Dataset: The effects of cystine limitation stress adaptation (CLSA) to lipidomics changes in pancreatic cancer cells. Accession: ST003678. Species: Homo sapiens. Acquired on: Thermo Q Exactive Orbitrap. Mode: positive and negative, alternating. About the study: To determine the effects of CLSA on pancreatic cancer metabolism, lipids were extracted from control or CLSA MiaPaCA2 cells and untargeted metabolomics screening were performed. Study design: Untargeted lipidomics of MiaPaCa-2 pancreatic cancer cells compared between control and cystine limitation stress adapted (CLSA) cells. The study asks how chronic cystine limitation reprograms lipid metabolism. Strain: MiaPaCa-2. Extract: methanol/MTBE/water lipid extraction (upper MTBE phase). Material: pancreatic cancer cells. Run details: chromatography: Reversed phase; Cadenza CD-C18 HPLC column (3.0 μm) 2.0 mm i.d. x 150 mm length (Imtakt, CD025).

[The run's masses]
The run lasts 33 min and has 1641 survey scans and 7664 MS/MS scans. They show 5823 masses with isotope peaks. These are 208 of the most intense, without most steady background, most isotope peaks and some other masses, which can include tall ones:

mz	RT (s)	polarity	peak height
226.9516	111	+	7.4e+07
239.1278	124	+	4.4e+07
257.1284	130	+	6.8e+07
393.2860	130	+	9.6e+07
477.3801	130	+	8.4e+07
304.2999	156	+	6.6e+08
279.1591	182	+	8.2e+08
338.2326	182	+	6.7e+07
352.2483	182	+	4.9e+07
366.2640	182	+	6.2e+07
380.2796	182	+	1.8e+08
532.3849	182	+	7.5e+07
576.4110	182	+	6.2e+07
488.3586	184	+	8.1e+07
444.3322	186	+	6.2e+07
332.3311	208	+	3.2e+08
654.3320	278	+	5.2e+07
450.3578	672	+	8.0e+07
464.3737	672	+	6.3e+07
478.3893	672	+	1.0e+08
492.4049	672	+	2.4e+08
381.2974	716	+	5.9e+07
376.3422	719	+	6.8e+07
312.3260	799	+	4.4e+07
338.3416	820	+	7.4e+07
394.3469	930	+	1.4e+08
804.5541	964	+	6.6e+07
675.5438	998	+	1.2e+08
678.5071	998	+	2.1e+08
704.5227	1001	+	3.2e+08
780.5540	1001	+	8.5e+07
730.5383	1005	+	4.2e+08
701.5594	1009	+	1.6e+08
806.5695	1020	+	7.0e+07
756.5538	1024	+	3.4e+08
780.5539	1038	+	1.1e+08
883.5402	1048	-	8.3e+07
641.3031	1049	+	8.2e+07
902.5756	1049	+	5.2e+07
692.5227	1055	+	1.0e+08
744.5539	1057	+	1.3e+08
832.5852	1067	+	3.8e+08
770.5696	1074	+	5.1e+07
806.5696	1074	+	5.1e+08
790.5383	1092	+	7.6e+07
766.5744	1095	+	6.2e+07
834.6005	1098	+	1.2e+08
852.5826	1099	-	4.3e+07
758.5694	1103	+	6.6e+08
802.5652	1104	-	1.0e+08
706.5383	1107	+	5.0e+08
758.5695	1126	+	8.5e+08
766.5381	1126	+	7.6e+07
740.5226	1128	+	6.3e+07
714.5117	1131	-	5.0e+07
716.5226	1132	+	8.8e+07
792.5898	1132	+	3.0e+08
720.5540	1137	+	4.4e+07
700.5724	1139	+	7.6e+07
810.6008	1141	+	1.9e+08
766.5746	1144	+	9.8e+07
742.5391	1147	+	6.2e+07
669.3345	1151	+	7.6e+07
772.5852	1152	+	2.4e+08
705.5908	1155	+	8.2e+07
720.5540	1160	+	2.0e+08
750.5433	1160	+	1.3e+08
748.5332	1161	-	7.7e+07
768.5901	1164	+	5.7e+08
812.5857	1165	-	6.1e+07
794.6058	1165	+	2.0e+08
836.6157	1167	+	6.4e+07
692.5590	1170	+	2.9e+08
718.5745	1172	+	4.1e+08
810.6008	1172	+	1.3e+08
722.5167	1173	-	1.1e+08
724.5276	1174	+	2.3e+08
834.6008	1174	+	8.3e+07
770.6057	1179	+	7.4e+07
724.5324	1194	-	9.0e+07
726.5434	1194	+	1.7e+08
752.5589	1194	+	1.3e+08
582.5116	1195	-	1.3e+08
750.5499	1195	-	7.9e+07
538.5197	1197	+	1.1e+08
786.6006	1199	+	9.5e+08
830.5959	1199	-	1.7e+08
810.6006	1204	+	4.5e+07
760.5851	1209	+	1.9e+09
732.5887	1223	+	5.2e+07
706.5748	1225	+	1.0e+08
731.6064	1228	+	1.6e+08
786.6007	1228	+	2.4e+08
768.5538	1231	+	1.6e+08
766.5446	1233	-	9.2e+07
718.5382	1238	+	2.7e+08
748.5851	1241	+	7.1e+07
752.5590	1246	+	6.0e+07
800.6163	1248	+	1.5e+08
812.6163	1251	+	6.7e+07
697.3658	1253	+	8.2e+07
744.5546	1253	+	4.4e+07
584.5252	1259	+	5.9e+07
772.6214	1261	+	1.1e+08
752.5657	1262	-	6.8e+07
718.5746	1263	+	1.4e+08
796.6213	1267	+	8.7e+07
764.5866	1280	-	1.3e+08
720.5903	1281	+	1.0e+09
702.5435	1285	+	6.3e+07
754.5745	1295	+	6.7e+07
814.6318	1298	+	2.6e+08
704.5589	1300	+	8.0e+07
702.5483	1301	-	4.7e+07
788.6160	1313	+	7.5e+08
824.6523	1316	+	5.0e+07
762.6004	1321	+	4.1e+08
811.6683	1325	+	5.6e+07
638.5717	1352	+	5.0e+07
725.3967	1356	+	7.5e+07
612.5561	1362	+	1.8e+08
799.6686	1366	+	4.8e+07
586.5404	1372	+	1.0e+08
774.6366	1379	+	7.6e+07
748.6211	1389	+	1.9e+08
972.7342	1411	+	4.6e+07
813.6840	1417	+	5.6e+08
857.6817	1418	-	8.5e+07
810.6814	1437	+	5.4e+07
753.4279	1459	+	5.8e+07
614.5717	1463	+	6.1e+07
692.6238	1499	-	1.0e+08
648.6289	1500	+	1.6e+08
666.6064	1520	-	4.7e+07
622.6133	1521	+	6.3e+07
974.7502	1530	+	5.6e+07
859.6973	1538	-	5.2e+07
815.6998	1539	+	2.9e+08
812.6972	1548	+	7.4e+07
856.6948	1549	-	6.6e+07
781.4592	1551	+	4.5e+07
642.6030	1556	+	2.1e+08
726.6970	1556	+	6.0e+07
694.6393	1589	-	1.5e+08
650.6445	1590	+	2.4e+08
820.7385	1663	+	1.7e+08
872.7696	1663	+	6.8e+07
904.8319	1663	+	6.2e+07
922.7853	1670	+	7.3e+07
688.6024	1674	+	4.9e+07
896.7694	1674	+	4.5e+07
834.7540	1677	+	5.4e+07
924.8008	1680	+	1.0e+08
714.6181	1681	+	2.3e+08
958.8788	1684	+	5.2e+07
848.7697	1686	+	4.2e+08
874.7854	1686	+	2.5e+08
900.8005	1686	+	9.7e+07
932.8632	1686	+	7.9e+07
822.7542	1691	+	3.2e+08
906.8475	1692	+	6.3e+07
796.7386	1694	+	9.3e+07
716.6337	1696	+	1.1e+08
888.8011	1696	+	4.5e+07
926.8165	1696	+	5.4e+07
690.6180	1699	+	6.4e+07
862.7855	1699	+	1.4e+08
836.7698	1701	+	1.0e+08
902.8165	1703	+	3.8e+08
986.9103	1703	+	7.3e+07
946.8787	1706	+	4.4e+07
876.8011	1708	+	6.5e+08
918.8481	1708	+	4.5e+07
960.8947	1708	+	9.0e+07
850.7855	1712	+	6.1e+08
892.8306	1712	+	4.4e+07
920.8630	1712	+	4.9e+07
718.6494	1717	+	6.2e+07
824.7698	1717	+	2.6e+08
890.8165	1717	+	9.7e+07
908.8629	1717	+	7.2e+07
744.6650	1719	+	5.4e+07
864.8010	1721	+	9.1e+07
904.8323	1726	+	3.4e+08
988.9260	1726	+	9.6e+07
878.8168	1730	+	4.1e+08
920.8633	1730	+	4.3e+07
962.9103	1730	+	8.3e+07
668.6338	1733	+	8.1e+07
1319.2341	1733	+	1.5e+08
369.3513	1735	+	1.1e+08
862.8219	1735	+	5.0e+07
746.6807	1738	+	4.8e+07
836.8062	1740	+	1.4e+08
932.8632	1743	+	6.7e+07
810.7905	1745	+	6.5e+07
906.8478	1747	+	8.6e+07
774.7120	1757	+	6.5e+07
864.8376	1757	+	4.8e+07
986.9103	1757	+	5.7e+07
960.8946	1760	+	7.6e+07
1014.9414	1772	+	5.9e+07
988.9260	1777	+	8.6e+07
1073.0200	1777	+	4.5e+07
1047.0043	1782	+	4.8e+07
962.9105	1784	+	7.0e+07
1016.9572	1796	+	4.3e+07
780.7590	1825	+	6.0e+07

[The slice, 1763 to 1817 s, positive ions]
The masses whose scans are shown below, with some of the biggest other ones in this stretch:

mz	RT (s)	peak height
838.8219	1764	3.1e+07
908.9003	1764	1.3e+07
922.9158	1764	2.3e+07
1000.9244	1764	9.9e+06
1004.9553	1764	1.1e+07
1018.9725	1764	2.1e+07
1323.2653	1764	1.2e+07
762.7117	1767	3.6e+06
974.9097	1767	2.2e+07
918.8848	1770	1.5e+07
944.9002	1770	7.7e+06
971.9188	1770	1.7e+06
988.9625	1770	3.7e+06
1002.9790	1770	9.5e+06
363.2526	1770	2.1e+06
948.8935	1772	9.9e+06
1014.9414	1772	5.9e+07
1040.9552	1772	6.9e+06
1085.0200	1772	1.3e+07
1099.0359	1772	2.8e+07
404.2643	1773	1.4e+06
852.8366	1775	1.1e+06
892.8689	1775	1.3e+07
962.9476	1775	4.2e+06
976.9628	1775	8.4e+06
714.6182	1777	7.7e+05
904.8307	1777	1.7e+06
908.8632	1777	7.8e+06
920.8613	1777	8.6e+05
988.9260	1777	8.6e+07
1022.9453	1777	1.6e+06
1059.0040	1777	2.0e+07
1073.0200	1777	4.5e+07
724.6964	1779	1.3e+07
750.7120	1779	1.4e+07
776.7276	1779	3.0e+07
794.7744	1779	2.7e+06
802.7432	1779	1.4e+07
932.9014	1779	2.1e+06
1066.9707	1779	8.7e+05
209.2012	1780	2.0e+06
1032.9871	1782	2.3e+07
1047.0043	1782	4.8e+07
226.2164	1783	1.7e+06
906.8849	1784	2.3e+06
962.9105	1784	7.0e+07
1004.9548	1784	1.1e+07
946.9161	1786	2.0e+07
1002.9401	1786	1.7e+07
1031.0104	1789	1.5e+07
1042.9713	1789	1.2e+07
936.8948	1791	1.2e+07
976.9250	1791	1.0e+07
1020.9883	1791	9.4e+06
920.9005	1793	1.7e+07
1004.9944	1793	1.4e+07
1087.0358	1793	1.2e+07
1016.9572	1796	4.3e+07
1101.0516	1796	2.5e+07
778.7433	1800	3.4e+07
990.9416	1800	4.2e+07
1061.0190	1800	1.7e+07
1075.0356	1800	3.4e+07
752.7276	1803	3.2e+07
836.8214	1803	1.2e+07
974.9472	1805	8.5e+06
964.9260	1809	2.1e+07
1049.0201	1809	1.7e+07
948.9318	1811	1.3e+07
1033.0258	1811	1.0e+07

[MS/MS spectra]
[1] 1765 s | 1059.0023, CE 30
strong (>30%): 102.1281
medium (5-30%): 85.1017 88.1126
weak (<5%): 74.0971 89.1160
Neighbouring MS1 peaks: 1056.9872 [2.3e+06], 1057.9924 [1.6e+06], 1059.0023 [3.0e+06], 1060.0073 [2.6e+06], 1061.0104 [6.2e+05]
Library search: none. Formula: undetermined. By mass alone: 102.1281 C6H16N+, 88.1126 C5H14N+, 85.1017 C6H13+.

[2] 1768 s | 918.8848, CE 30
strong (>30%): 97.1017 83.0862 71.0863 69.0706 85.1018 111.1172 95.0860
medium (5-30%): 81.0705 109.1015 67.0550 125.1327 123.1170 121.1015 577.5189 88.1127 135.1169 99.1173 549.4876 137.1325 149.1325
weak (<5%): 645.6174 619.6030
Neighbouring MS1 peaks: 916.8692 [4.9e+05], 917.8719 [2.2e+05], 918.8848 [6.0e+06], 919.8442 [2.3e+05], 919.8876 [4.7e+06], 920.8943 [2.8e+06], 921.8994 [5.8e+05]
Ion formula probably C59H116NO5+.
Peaks: 67.0550 = C5H7+ | 69.0706 = C5H9+ | 71.0863 = C5H11+ | 81.0705 = C6H9+ | 83.0862 = C6H11+ | 85.1018 = C6H13+ | 95.0860 = C7H11+ | 97.1017 = C7H13+ | 99.1173 = C7H15+ | 109.1015 = C8H13+ | 111.1172 = C8H15+ | 121.1015 = C9H13+ | 123.1170 = C9H15+ | 125.1327 = C9H17+ | 135.1169 = C10H15+ | 137.1325 = C10H17+ | 149.1325 = C11H17+ | 549.4876 = C35H65O4+ | 577.5189 = C37H69O4+ | 619.6030 = C41H79O3+ | 645.6174 = C43H81O3+

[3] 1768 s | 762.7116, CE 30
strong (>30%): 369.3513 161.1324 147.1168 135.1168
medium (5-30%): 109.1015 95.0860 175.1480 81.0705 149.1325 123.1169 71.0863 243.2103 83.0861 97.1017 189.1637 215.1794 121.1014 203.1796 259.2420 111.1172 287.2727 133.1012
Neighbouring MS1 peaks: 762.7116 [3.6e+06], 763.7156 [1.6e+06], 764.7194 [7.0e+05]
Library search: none. Formula: undetermined. By mass alone: 161.1324 C12H17+, 149.1325 C11H17+, 147.1168 C11H15+, 135.1168 C10H15+, 133.1012 C10H13+, 123.1169 C9H15+, 121.1014 C9H13+, 111.1172 C8H15+, 109.1015 C8H13+, 97.1017 C7H13+, 95.0860 C7H11+, 83.0861 C6H11+, 81.0705 C6H9+, 71.0863 C5H11+.

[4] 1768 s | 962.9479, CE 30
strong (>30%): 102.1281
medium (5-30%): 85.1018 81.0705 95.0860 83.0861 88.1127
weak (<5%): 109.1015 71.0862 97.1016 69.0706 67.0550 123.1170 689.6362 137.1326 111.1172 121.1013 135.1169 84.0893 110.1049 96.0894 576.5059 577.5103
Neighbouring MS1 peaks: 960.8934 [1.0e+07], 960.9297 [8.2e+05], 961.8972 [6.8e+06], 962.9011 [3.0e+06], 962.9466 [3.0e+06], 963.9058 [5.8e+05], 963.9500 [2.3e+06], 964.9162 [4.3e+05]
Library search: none. Formula: undetermined. By mass alone: 102.1281 C6H16N+, 95.0860 C7H11+, 88.1127 C5H14N+, 85.1018 C6H13+, 83.0861 C6H11+, 81.0705 C6H9+.

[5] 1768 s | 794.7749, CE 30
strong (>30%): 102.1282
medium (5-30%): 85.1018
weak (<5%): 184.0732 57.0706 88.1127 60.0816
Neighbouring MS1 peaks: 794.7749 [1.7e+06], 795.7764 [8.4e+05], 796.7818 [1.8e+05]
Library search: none. Formula: undetermined. By mass alone: 102.1282 C6H16N+, 85.1018 C6H13+.

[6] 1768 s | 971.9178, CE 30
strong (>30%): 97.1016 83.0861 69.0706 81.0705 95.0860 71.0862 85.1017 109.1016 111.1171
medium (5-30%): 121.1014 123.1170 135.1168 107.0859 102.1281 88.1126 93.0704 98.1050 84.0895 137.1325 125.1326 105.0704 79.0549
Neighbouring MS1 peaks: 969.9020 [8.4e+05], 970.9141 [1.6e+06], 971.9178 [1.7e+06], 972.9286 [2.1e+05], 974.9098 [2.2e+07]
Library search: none. Formula: undetermined. By mass alone: 137.1325 C10H17+, 135.1168 C10H15+, 125.1326 C9H17+, 123.1170 C9H15+, 121.1014 C9H13+, 111.1171 C8H15+, 109.1016 C8H13+, 107.0859 C8H11+, 105.0704 C8H9+, 102.1281 C6H16N+, 97.1016 C7H13+, 95.0860 C7H11+, 93.0704 C7H9+, 88.1126 C5H14N+, 85.1017 C6H13+, 83.0861 C6H11+, 81.0705 C6H9+, 79.0549 C6H7+, 71.0862 C5H11+, 69.0706 C5H9+.

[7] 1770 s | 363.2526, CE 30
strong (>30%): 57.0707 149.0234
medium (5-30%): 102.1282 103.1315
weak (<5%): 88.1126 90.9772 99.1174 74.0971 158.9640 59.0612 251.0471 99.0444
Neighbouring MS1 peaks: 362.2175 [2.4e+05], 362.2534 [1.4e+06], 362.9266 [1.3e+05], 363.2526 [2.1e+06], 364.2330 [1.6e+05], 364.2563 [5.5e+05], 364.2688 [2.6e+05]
[M+H]+ of C22H34O4; a weak lead is Diheptyl phthalate, CCCCCCCOC(=O)c1ccccc1C(=O)OCCCCCCC or something close to it. Confidence 0.64. Class: Benzene and substituted derivatives.
Peaks: 57.0707 = C4H9+ | 99.1174 = C7H15+ | 149.0234 = C8H5O3+

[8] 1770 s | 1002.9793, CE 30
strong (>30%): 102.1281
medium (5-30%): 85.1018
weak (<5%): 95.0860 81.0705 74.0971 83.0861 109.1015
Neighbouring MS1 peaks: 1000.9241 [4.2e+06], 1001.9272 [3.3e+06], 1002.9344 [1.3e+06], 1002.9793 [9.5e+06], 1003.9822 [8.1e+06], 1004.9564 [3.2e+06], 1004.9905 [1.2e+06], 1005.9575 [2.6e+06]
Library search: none. Formula: undetermined. By mass alone: 102.1281 C6H16N+, 85.1018 C6H13+.

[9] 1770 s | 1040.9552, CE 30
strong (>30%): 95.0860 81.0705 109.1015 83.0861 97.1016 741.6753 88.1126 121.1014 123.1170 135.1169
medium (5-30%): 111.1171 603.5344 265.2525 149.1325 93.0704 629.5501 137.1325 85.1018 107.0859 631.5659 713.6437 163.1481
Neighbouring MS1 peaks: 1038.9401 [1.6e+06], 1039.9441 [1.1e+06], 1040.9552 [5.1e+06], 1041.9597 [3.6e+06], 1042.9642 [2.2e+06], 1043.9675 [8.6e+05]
Ion formula probably C65H127NNaO6+. Another ion of the same compound would help confirm this. Confidence 0.81.
Peaks: 81.0705 = C6H9+ | 83.0861 = C6H11+ | 85.1018 = C6H13+ | 88.1126 = C5H14N+ | 93.0704 = C7H9+ | 95.0860 = C7H11+ | 97.1016 = C7H13+ | 107.0859 = C8H11+ | 109.1015 = C8H13+ | 111.1171 = C8H15+ | 121.1014 = C9H13+ | 123.1170 = C9H15+ | 135.1169 = C10H15+ | 137.1325 = C10H17+ | 149.1325 = C11H17+ | 163.1481 = C12H19+ | 265.2525 = C18H33O+ | 629.5501 = C39H74NaO4+ | 713.6437 = C45H86NaO4+ | 741.6753 = C47H90NaO4+

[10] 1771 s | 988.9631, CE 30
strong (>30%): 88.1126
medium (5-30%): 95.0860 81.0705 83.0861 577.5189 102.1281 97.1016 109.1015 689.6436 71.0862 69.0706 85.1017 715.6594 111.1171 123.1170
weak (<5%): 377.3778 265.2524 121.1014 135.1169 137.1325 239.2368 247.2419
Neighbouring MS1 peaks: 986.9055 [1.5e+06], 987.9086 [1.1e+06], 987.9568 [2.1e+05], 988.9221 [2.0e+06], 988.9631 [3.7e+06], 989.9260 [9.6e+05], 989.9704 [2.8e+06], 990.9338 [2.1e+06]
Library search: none. Formula: undetermined. By mass alone: 123.1170 C9H15+, 111.1171 C8H15+, 109.1015 C8H13+, 102.1281 C6H16N+, 97.1016 C7H13+, 95.0860 C7H11+, 88.1126 C5H14N+, 85.1017 C6H13+, 83.0861 C6H11+, 81.0705 C6H9+, 71.0862 C5H11+, 69.0706 C5H9+.

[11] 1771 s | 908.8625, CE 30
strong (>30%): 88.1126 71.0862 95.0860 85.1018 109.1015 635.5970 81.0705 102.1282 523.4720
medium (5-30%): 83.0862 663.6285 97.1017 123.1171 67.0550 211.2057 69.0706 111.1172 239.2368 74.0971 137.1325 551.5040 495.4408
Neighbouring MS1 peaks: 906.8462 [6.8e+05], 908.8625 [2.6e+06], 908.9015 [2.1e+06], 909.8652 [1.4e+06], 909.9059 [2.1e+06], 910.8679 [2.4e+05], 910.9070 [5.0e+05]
Ion formula probably C57H114NO6+. Confidence 0.89. Class: Glycerolipids.
Peaks: 67.0550 = C5H7+ | 69.0706 = C5H9+ | 71.0862 = C5H11+ | 81.0705 = C6H9+ | 83.0862 = C6H11+ | 85.1018 = C6H13+ | 95.0860 = C7H11+ | 97.1017 = C7H13+ | 109.1015 = C8H13+ | 111.1172 = C8H15+ | 123.1171 = C9H15+ | 137.1325 = C10H17+ | 211.2057 = C14H27O+ | 239.2368 = C16H31O+ | 495.4408 = C31H59O4+ | 523.4720 = C33H63O4+ | 551.5040 = C35H67O4+ | 635.5970 = C41H79O4+ | 663.6285 = C43H83O4+

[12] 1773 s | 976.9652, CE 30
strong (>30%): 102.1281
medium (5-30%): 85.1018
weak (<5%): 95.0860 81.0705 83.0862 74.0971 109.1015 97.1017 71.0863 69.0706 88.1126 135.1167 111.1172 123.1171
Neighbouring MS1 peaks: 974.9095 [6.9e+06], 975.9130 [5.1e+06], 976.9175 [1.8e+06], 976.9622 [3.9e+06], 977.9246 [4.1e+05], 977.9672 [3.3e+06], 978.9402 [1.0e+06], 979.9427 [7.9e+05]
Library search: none. Formula: undetermined. By mass alone: 102.1281 C6H16N+, 85.1018 C6H13+.

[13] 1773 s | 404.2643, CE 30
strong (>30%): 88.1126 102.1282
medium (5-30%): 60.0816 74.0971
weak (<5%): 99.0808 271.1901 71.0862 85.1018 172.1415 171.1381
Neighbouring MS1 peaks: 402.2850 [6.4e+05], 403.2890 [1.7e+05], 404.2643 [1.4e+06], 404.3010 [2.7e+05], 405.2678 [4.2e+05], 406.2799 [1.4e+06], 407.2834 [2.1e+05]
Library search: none. Formula candidates: C20H38NO7+, score 0.90. If C20H38NO7+: assigned product ions: 271.1901 C15H27O4+, 99.0808 C6H11O+.

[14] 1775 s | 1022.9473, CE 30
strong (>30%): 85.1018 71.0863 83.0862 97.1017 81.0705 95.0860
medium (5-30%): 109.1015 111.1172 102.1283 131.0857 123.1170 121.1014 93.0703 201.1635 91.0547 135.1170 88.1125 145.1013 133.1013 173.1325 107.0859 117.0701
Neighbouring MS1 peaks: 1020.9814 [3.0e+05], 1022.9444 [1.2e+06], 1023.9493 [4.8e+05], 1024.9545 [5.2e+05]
Ion formula probably C67H124NO5+. Another ion of the same compound would help confirm this. Confidence 0.84.
Peaks: 71.0863 = C5H11+ | 81.0705 = C6H9+ | 83.0862 = C6H11+ | 85.1018 = C6H13+ | 88.1125 = C5H14N+ | 91.0547 = C7H7+ | 93.0703 = C7H9+ | 95.0860 = C7H11+ | 97.1017 = C7H13+ | 102.1283 = C6H16N+ | 107.0859 = C8H11+ | 109.1015 = C8H13+ | 111.1172 = C8H15+ | 117.0701 = C9H9+ | 121.1014 = C9H13+ | 123.1170 = C9H15+ | 131.0857 = C10H11+ | 133.1013 = C10H13+ | 135.1170 = C10H15+ | 145.1013 = C11H13+ | 173.1325 = C13H17+ | 201.1635 = C15H21+

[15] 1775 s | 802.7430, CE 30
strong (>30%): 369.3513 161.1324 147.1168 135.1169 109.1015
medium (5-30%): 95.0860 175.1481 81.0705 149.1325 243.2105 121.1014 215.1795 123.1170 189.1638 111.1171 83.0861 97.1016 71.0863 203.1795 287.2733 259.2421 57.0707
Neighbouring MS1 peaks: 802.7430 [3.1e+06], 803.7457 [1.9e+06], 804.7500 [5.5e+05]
Likely the lipid CE 28:4 (C55H92O2, [M+NH4]+). Confidence 0.77.
Peaks: 57.0707 = C4H9+ | 71.0863 = C5H11+ | 81.0705 = C6H9+ | 83.0861 = C6H11+ | 95.0860 = C7H11+ | 97.1016 = C7H13+ | 109.1015 = C8H13+ | 111.1171 = C8H15+ | 121.1014 = C9H13+ | 123.1170 = C9H15+ | 135.1169 = C10H15+ | 147.1168 = C11H15+ | 149.1325 = C11H17+ | 161.1324 = C12H17+ | 175.1481 = C13H19+ | 189.1638 = C14H21+ | 203.1795 = C15H23+ | 215.1795 = C16H23+ | 243.2105 = C18H27+ | 259.2421 = C19H31+ | 287.2733 = C21H35+ | 369.3513 = C27H45+

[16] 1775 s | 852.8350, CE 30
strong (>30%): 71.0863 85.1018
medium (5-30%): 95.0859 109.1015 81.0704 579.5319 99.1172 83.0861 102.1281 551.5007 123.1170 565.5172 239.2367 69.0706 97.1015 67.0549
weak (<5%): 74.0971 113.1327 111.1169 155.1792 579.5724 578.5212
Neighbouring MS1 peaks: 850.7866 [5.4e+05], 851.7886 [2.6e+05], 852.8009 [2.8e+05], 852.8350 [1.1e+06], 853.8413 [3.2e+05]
Likely formula C54H106O5 ([M+NH4]+, ion C54H110NO5+). Confidence 0.77.
Peaks: 67.0549 = C5H7+ | 69.0706 = C5H9+ | 71.0863 = C5H11+ | 81.0704 = C6H9+ | 83.0861 = C6H11+ | 85.1018 = C6H13+ | 95.0859 = C7H11+ | 97.1015 = C7H13+ | 99.1172 = C7H15+ | 109.1015 = C8H13+ | 123.1170 = C9H15+ | 239.2367 = C16H31O+

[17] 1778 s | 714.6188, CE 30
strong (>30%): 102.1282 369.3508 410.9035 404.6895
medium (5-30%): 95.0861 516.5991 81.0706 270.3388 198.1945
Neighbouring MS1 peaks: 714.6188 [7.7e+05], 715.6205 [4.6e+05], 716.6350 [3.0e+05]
Ion formula probably C49H80NO2+. Confidence 0.69.
Peaks: 81.0706 = C6H9+ | 95.0861 = C7H11+ | 369.3508 = C27H45+

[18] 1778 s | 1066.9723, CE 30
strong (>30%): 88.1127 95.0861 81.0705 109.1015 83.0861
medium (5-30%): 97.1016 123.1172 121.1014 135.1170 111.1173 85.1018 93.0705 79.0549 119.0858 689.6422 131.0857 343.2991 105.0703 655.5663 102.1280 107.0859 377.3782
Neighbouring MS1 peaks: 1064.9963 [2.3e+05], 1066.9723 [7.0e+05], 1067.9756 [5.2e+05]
Ion formula probably C69H128NO6+. Confidence 0.85.
Peaks: 79.0549 = C6H7+ | 81.0705 = C6H9+ | 83.0861 = C6H11+ | 85.1018 = C6H13+ | 93.0705 = C7H9+ | 95.0861 = C7H11+ | 97.1016 = C7H13+ | 105.0703 = C8H9+ | 107.0859 = C8H11+ | 109.1015 = C8H13+ | 111.1173 = C8H15+ | 119.0858 = C9H11+ | 121.1014 = C9H13+ | 123.1172 = C9H15+ | 131.0857 = C10H11+ | 135.1170 = C10H15+ | 343.2991 = C24H39O+ | 377.3782 = C26H49O+ | 655.5663 = C43H75O4+ | 689.6422 = C45H85O4+

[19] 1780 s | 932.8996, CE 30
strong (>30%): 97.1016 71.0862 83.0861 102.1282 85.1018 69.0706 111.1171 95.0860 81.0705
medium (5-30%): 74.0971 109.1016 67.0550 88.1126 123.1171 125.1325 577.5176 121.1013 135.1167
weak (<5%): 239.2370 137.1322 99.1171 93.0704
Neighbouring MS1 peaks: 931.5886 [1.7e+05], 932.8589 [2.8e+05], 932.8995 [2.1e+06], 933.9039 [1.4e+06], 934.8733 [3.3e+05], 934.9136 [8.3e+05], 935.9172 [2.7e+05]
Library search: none. Formula: undetermined. By mass alone: 135.1167 C10H15+, 125.1325 C9H17+, 123.1171 C9H15+, 121.1013 C9H13+, 111.1171 C8H15+, 109.1016 C8H13+, 102.1282 C6H16N+, 97.1016 C7H13+, 95.0860 C7H11+, 88.1126 C5H14N+, 85.1018 C6H13+, 83.0861 C6H11+, 81.0705 C6H9+, 74.0971 C4H12N+, 71.0862 C5H11+, 69.0706 C5H9+, 67.0550 C5H7+.

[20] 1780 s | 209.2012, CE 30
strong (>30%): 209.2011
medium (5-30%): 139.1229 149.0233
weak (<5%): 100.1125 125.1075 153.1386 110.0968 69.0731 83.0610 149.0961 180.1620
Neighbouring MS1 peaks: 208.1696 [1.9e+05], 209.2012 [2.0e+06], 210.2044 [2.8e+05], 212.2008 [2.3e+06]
Ion formula probably C13H25N2+. Confidence 0.87.
Peaks: 83.0610 = C4H7N2+ | 100.1125 = C6H14N+ | 110.0968 = C7H12N+ loss of C6H13N | 125.1075 = C7H13N2+ loss of C6H12 | 139.1229 = C8H15N2+ loss of C5H10 | 153.1386 = C9H17N2+ loss of C4H8 | 209.2011 = C13H25N2+ (precursor)

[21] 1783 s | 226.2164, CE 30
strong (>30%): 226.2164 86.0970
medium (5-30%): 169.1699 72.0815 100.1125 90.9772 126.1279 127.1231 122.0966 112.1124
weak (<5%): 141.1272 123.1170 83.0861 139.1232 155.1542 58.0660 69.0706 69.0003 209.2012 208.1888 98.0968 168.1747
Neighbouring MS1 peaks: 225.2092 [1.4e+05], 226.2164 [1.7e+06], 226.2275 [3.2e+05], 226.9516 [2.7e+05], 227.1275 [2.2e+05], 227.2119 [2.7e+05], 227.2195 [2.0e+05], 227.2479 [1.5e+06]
Likely formula C14H27NO ([M+H]+, ion C14H28NO+). Confidence 0.73.
Peaks: 58.0660 = C3H8N+ | 69.0706 = C5H9+ | 72.0815 = C4H10N+ | 83.0861 = C6H11+ | 86.0970 = C5H12N+ | 98.0968 = C6H12N+ | 100.1125 = C6H14N+ | 112.1124 = C7H14N+ | 122.0966 = C8H12N+ | 123.1170 = C9H15+ | 126.1279 = C8H16N+ | 141.1272 = C9H17O+ loss of C5H11N | 168.1747 = C11H22N+ loss of C3H6O | 226.2164 = C14H28NO+ (precursor)

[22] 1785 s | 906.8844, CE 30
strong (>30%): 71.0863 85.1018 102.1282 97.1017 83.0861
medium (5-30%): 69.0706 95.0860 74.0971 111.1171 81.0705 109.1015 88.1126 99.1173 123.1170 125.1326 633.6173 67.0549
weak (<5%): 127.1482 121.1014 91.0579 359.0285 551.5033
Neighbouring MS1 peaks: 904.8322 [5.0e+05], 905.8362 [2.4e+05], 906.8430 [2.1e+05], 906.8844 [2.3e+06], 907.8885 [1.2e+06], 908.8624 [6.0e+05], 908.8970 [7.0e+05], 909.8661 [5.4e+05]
Ion formula probably C58H116NO5+. Confidence 0.77.
Peaks: 67.0549 = C5H7+ | 69.0706 = C5H9+ | 71.0863 = C5H11+ | 81.0705 = C6H9+ | 83.0861 = C6H11+ | 85.1018 = C6H13+ | 95.0860 = C7H11+ | 97.1017 = C7H13+ | 99.1173 = C7H15+ | 109.1015 = C8H13+ | 111.1171 = C8H15+ | 121.1014 = C9H13+ | 123.1170 = C9H15+ | 125.1326 = C9H17+ | 127.1482 = C9H19+ | 633.6173 = C42H81O3+

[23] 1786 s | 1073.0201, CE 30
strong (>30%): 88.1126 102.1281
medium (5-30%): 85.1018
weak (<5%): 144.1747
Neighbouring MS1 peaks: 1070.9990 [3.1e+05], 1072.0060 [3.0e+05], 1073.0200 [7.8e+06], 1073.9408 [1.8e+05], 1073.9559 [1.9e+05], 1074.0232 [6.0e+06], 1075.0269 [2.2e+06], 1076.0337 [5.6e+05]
Ion formula probably C69H134NO6+. Confidence 0.66.
Peaks: 85.1018 = C6H13+

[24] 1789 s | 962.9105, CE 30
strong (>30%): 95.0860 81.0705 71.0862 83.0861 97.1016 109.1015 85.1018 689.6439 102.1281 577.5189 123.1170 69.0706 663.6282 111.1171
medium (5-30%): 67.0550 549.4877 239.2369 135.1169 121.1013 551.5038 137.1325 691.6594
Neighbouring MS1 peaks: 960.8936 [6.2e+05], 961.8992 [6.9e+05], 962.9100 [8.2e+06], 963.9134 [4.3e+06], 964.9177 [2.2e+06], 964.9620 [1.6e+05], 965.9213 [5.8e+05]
Ion formula C61H120NO6+; adduct and structure open. Confidence 1.00. Class: Glycerolipids.
Peaks: 67.0550 = C5H7+ | 69.0706 = C5H9+ | 71.0862 = C5H11+ | 81.0705 = C6H9+ | 83.0861 = C6H11+ | 85.1018 = C6H13+ | 95.0860 = C7H11+ | 97.1016 = C7H13+ | 109.1015 = C8H13+ | 111.1171 = C8H15+ | 121.1013 = C9H13+ | 123.1170 = C9H15+ | 135.1169 = C10H15+ | 137.1325 = C10H17+ | 239.2369 = C16H31O+ | 549.4877 = C35H65O4+ | 551.5038 = C35H67O4+ | 577.5189 = C37H69O4+ | 663.6282 = C43H83O4+ | 689.6439 = C45H85O4+ | 691.6594 = C45H87O4+

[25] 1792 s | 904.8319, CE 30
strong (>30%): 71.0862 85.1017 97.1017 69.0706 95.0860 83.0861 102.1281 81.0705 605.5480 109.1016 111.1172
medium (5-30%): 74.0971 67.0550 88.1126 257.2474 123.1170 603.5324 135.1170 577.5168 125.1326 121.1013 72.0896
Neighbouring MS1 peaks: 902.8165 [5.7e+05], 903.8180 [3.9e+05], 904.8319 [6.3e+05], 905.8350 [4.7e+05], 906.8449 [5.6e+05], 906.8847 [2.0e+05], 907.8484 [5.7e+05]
Ion formula C57H110NO6+; adduct and structure open. Confidence 1.00. Class: Glycerolipids.
Peaks: 67.0550 = C5H7+ | 69.0706 = C5H9+ | 71.0862 = C5H11+ | 81.0705 = C6H9+ | 83.0861 = C6H11+ | 85.1017 = C6H13+ | 95.0860 = C7H11+ | 97.1017 = C7H13+ | 109.1016 = C8H13+ | 111.1172 = C8H15+ | 121.1013 = C9H13+ | 123.1170 = C9H15+ | 125.1326 = C9H17+ | 135.1170 = C10H15+ | 257.2474 = C16H33O2+ | 577.5168 = C37H69O4+ | 603.5324 = C39H71O4+ | 605.5480 = C39H73O4+

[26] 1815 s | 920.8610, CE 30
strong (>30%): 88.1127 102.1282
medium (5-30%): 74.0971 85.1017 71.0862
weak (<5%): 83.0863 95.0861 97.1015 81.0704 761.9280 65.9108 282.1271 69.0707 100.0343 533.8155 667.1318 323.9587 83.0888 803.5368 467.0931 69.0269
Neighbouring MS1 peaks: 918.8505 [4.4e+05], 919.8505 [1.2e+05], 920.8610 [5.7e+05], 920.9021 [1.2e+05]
Ion formula probably C58H114NO6+. Confidence 0.84.
Peaks: 71.0862 = C5H11+ | 85.1017 = C6H13+

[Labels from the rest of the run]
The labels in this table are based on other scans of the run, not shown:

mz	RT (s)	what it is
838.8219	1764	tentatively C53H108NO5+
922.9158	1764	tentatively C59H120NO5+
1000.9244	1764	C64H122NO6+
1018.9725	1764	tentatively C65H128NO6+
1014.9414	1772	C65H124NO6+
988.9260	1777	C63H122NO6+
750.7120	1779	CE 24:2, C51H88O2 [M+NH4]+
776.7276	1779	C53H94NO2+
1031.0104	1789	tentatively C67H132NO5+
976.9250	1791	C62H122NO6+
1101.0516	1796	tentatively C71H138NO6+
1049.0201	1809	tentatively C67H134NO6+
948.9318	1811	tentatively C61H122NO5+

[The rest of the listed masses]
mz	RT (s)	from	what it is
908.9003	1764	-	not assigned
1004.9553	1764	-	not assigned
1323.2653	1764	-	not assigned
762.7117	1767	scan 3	not assigned
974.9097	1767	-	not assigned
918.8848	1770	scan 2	tentatively C59H116NO5+
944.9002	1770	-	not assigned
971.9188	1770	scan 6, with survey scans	probably an isotope peak of 970.9149
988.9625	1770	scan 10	not assigned
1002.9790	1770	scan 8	not assigned
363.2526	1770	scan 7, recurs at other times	tentatively Diheptyl phthalate or an isomer, C22H34O4 [M+H]+, usually a lab contaminant (perhaps background, or a peak's tail)
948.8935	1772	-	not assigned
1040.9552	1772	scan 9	tentatively C65H127NNaO6+
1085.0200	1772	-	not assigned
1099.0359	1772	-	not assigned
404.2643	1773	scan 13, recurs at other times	not assigned (perhaps background, or a peak's tail)
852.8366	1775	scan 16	probably C54H106O5 [M+NH4]+
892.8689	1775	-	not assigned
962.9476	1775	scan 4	not assigned
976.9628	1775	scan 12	not assigned
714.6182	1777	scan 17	tentatively C49H80NO2+
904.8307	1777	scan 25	C57H110NO6+
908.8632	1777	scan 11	tentatively C57H114NO6+
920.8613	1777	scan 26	tentatively C58H114NO6+
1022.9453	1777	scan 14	tentatively C67H124NO5+
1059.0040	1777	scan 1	not assigned
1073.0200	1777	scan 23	tentatively C69H134NO6+
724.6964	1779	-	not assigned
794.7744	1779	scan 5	not assigned
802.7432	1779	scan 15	likely CE 28:4, C55H92O2 [M+NH4]+
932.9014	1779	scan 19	not assigned
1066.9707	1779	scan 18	tentatively C69H128NO6+
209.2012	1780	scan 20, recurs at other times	tentatively C13H25N2+ (perhaps background, or a peak's tail)
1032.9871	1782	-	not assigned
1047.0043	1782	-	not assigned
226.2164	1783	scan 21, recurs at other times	probably C14H27NO [M+H]+ (perhaps background, or a peak's tail)
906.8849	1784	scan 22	tentatively C58H116NO5+
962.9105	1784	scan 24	C61H120NO6+
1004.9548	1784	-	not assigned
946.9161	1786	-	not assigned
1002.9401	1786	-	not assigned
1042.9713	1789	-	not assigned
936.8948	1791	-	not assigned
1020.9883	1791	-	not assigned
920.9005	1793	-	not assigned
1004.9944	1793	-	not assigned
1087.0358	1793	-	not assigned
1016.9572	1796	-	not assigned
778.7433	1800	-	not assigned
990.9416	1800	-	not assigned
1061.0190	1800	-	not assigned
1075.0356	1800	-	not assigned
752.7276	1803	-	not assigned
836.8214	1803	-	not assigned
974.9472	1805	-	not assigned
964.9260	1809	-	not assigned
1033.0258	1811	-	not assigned